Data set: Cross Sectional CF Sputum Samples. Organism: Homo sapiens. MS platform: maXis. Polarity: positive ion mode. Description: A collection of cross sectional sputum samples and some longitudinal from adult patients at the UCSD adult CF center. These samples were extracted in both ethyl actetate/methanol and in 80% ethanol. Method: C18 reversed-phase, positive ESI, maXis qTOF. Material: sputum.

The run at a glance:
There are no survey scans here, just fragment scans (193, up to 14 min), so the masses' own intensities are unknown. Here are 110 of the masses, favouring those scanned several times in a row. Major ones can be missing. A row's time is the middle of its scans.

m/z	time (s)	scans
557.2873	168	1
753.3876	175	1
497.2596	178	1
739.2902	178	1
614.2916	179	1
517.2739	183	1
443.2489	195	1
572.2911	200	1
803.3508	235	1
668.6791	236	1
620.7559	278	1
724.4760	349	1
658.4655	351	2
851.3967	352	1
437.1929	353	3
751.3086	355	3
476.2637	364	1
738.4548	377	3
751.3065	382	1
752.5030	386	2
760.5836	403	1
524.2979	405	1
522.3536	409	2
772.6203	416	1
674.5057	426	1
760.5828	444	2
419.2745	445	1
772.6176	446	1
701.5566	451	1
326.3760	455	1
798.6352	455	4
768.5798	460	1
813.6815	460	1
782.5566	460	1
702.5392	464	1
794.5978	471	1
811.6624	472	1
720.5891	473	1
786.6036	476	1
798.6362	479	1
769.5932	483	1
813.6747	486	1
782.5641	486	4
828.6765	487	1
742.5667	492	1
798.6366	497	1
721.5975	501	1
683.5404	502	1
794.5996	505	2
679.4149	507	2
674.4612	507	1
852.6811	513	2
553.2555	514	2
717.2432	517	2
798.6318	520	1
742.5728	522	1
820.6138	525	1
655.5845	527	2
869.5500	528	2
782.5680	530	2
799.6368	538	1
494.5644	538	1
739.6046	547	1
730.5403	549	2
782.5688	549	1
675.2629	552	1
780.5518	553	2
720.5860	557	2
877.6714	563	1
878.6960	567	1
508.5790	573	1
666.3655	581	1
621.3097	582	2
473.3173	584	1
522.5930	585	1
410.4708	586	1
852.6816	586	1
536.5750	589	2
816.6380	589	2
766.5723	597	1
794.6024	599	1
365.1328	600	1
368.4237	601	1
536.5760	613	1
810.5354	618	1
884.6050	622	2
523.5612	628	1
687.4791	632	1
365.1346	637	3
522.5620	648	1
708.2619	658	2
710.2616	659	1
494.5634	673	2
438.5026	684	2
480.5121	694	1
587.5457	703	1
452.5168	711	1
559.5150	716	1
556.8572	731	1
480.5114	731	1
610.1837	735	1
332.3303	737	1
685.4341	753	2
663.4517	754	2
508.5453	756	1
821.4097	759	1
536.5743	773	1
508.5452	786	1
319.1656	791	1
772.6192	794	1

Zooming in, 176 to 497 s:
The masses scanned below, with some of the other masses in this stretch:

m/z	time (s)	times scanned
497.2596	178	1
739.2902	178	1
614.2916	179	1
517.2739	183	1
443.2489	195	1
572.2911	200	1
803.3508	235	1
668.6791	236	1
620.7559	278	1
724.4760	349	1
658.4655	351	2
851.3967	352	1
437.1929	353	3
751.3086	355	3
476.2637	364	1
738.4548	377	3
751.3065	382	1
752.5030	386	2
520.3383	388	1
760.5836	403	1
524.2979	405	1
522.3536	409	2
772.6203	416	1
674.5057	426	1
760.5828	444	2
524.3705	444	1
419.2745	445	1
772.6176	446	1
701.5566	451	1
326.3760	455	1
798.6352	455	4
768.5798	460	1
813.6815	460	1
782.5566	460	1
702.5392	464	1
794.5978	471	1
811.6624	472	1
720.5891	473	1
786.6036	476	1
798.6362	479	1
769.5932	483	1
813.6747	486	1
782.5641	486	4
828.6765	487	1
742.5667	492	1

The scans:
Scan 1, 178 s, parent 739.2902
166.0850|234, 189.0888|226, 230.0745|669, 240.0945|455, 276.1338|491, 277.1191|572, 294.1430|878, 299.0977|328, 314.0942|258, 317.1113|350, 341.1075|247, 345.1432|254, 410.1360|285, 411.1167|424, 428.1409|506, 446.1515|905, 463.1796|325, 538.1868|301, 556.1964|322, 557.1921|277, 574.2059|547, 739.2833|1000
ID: Tentative formulas, best first: C34H47N2O16+, score 0.16.

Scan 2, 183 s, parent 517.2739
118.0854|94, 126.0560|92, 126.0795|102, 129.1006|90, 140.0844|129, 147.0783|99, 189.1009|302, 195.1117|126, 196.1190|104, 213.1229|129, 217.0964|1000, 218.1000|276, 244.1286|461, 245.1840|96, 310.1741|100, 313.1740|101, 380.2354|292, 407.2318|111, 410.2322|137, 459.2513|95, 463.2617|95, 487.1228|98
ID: Low-mass fragments fit 126.0560 C6H8NO2+, 118.0854 C5H12NO2+.

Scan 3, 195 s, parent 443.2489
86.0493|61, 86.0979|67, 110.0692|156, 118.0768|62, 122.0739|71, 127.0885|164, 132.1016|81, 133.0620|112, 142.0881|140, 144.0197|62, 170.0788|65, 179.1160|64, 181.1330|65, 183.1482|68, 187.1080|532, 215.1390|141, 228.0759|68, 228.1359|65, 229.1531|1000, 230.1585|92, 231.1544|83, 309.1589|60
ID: Best ion formula, uncertain: C20H35N4O7+. (p = 0.57).
Peaks:
- 132.1016 C6H14NO2+
- 181.1330 C10H17N2O+
- 183.1482 C10H19N2O+
- 187.1080 C8H15N2O3+
- 215.1390 C10H19N2O3+
- 228.0759 C12H10N3O2+
- 229.1531 C11H21N2O3+
- 309.1589 C19H21N2O2+

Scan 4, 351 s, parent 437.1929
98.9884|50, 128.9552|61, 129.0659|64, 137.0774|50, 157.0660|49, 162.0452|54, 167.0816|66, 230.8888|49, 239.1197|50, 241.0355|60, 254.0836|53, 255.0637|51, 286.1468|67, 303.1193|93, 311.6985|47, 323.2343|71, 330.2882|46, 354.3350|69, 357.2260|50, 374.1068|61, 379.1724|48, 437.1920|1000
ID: Best ion formula, uncertain: C24H30NaO6+. This scan alone may not settle the call.

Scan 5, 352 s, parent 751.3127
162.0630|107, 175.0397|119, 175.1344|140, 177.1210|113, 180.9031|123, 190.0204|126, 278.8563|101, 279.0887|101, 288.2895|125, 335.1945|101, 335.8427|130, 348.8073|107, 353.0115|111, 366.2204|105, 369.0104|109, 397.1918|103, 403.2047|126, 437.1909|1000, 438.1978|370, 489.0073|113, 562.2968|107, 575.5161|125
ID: Not annotated.

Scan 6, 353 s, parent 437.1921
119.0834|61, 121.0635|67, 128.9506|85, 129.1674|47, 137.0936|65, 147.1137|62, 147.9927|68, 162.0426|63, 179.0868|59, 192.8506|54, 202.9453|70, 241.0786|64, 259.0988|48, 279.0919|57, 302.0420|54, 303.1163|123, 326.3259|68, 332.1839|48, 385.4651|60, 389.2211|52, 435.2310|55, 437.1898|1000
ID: Best ion formula, uncertain: C24H30NaO6+.

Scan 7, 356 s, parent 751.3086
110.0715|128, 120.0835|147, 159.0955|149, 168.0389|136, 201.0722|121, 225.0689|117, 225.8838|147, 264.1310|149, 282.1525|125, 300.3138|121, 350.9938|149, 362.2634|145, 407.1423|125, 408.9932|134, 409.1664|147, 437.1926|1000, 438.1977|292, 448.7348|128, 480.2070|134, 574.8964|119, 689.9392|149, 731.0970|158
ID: Tentative formulas, best first: C40H51N2O8S2+, score 0.16.

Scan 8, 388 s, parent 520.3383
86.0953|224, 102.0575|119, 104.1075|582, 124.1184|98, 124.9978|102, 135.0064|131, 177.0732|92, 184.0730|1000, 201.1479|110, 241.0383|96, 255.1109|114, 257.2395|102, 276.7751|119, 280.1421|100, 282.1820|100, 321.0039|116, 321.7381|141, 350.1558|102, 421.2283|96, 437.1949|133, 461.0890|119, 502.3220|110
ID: Level 3: LPC 18:2 | C26H50NO7P | [M+H]+.
Peaks:
- 86.0953 C5H12N+
- 104.1075 C5H14NO+
- 201.1479 C11H21O3+
- 282.1820 C12H29NO4P+

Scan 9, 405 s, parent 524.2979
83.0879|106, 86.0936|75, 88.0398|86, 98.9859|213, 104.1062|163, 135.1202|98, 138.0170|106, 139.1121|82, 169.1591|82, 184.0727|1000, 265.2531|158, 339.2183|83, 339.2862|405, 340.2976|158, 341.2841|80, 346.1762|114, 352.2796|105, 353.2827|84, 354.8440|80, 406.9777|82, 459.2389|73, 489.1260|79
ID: Tentatively the lipid LPS 18:1 (C24H46NO9P, [M+H]+). (p = 0.57).
Peaks:
- 88.0398 C3H6NO2+
- 104.1062 C5H14NO+
- 139.1121 C9H15O+
- 169.1591 C11H21O+
- 265.2531 C18H33O+
- 339.2183 C19H31O5+
- 346.1762 C16H29NO5P+
- 353.2827 C18H42O4P+

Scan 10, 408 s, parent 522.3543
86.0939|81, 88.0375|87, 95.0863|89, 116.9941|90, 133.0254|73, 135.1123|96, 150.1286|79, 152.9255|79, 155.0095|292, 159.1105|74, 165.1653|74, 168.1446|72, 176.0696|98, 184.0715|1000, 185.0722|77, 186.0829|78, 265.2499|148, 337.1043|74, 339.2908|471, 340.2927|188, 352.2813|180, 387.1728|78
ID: Composition C26H53NO7P+; not identified further. This scan alone may not settle the call.

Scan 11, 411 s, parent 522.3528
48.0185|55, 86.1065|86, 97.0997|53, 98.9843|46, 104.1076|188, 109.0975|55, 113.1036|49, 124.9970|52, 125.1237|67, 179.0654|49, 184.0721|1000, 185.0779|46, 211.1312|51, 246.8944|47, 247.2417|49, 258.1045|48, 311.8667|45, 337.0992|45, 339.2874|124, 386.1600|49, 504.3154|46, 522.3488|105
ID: Fragments are those of a lysophosphatidylcholine. Mass fits LPC 18:1, C26H52NO7P, as [M+H]+.
Peaks:
- 98.9843 H4O4P+
- 104.1076 C5H14NO+
- 247.2417 C18H31+
- 339.2874 C21H39O3+

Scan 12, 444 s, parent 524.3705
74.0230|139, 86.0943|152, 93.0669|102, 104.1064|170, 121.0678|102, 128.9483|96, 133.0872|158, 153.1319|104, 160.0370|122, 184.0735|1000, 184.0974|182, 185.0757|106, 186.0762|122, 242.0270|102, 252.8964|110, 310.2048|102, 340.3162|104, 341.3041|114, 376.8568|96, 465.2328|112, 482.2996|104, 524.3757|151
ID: Fragments are those of a lysophosphatidylcholine. Mass fits LPC 18:0, C26H54NO7P, as [M+H]+.
Peaks:
- 74.0230 C2H4NO2+
- 104.1064 C5H14NO+
- 160.0370 C2H11NO5P+
- 184.0974 C9H14NO3+
- 341.3041 C21H41O3+
- 524.3757 C26H55NO7P+ (precursor)

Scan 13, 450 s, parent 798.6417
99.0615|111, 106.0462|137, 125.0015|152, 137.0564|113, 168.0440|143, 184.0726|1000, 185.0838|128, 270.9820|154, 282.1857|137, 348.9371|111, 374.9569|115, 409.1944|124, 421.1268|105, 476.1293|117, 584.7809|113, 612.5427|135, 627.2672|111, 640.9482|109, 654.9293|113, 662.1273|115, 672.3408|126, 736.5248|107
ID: Best ion formula, uncertain: C46H89NO7P+. This scan alone may not settle the call.

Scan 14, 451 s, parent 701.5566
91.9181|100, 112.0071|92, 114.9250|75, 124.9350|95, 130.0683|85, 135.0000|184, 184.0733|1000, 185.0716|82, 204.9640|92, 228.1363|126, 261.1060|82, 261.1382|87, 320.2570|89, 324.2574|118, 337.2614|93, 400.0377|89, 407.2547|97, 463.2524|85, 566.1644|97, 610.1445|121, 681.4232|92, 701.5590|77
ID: Lipid: SM 34:2;O2 (C39H77N2O6P, [M+H]+).
Peaks:
- 228.1363 C8H23NO4P+
- 320.2570 C20H34NO2+
- 407.2547 C20H40O6P+
- 701.5590 C39H78N2O6P+ (precursor)

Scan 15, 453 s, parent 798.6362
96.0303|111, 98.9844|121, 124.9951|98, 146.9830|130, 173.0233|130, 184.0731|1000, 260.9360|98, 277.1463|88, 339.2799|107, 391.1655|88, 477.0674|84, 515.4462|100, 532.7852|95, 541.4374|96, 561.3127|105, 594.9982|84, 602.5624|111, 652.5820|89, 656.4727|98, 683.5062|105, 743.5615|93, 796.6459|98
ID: Tentatively the lipid PC O-38:3 (C46H88NO7P, [M+H]+). (p = 0.64).
Peaks:
- 98.9844 H4O4P+
- 146.9830 C4H4O4P+
- 515.4462 C34H59O3+
- 541.4374 C32H62O4P+
- 652.5820 C40H79NO3P+

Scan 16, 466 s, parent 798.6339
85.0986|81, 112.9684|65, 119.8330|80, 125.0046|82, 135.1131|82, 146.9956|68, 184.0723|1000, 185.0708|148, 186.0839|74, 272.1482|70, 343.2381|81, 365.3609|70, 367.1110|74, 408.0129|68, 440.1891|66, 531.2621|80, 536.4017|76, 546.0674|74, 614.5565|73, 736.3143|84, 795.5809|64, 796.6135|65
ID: Lipid: PC O-38:3 (C46H88NO7P, [M+H]+). Only the total of carbons and double bonds is known.
Peaks:
- 343.2381 C19H36O3P+

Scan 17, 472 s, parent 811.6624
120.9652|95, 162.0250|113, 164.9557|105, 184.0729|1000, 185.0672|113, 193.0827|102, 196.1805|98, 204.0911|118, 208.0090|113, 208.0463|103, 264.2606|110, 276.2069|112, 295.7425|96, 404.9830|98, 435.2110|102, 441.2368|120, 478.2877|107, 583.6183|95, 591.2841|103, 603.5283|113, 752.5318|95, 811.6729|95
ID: Best ion formula, uncertain: C47H92N2O6P+. This scan alone may not settle the call. (p = 0.71).
Peaks:
- 185.0672 C4H14N2O4P+
- 583.6183 C42H79+
- 811.6729 C47H92N2O6P+ (precursor)

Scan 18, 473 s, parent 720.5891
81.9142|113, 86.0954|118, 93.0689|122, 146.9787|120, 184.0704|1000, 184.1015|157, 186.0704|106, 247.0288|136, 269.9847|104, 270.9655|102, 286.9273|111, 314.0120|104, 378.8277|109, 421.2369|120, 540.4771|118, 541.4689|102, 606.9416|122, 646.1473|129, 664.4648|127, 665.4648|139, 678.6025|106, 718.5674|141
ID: Best ion formula, uncertain: C40H83NO7P+.

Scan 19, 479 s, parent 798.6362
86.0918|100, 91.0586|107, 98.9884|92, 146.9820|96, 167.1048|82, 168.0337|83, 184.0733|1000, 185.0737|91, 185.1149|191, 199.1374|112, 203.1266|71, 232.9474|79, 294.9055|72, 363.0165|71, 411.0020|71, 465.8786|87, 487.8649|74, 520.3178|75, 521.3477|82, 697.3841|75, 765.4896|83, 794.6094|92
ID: Ion C46H89NO7P+, likely [M+H]+ of C46H88NO7P; structure open. (p = 0.74). Likely class: Glycerophospholipids.
Peaks:
- 203.1266 C10H19O4+

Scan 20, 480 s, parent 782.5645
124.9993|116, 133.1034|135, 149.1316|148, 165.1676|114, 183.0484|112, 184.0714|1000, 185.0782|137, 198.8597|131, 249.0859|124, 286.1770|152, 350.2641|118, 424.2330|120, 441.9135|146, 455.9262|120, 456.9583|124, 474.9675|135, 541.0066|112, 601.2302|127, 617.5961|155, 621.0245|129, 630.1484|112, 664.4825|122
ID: Best ion formula, uncertain: C44H81NO8P+.

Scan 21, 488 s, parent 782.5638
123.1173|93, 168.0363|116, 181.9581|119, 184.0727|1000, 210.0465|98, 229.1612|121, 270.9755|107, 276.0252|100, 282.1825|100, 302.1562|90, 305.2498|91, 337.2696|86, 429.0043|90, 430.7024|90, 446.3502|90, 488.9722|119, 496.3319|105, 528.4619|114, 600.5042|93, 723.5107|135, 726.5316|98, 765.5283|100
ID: Tentatively the lipid PC 36:4 (C44H80NO8P, [M+H]+). This scan alone may not settle the call. (p = 0.67).
Peaks:
- 123.1173 C9H15+
- 276.0252 C9H11NO7P+
- 282.1825 C12H29NO4P+
- 496.3319 C28H49O5P+•
- 528.4619 C31H62NO5+

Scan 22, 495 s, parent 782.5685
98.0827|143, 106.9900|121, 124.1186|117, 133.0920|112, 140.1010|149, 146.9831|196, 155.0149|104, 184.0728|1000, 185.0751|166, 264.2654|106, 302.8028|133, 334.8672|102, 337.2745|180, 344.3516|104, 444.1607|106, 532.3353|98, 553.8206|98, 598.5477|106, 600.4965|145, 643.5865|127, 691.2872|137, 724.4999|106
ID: Probably PC 36:4, C44H80NO8P, as [M+H]+. (p = 0.74).
Peaks:
- 106.9900 C2H4O3P+
- 146.9831 C4H4O4P+
- 337.2745 C21H37O3+
- 344.3516 C21H46NO2+
- 600.4965 C38H66NO4+
- 724.4999 C41H73O8P+•

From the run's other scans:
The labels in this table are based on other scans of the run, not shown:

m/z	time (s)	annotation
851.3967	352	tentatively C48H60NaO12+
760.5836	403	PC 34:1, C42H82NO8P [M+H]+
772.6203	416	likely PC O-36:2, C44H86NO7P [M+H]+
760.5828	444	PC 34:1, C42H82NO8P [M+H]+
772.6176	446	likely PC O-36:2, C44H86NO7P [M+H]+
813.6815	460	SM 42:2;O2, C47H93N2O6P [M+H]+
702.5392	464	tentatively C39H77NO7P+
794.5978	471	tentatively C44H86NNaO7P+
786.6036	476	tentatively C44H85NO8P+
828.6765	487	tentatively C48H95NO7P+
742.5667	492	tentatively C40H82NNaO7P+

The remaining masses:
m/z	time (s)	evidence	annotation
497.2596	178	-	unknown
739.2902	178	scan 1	unknown
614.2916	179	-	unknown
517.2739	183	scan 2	unknown
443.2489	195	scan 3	tentatively C20H35N4O7+
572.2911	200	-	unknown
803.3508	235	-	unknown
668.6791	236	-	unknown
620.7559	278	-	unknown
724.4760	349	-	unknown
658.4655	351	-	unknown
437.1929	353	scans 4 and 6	tentatively C24H30NaO6+
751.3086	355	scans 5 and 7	unknown
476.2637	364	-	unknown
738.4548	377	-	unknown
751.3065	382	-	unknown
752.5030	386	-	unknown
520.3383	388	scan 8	LPC 18:2, C26H50NO7P [M+H]+
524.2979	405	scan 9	tentatively LPS 18:1, C24H46NO9P [M+H]+
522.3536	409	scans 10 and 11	LPC 18:1, C26H52NO7P [M+H]+
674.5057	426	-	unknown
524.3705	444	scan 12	LPC 18:0, C26H54NO7P [M+H]+
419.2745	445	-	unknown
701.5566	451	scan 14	SM 34:2;O2, C39H77N2O6P [M+H]+
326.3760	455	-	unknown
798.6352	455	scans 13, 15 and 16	PC O-38:3, C46H88NO7P [M+H]+
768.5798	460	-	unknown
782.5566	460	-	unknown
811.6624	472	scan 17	tentatively C47H92N2O6P+
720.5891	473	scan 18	tentatively C40H83NO7P+
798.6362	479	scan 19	probably C46H88NO7P [M+H]+
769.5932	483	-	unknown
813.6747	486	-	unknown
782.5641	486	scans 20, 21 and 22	likely PC 36:4, C44H80NO8P [M+H]+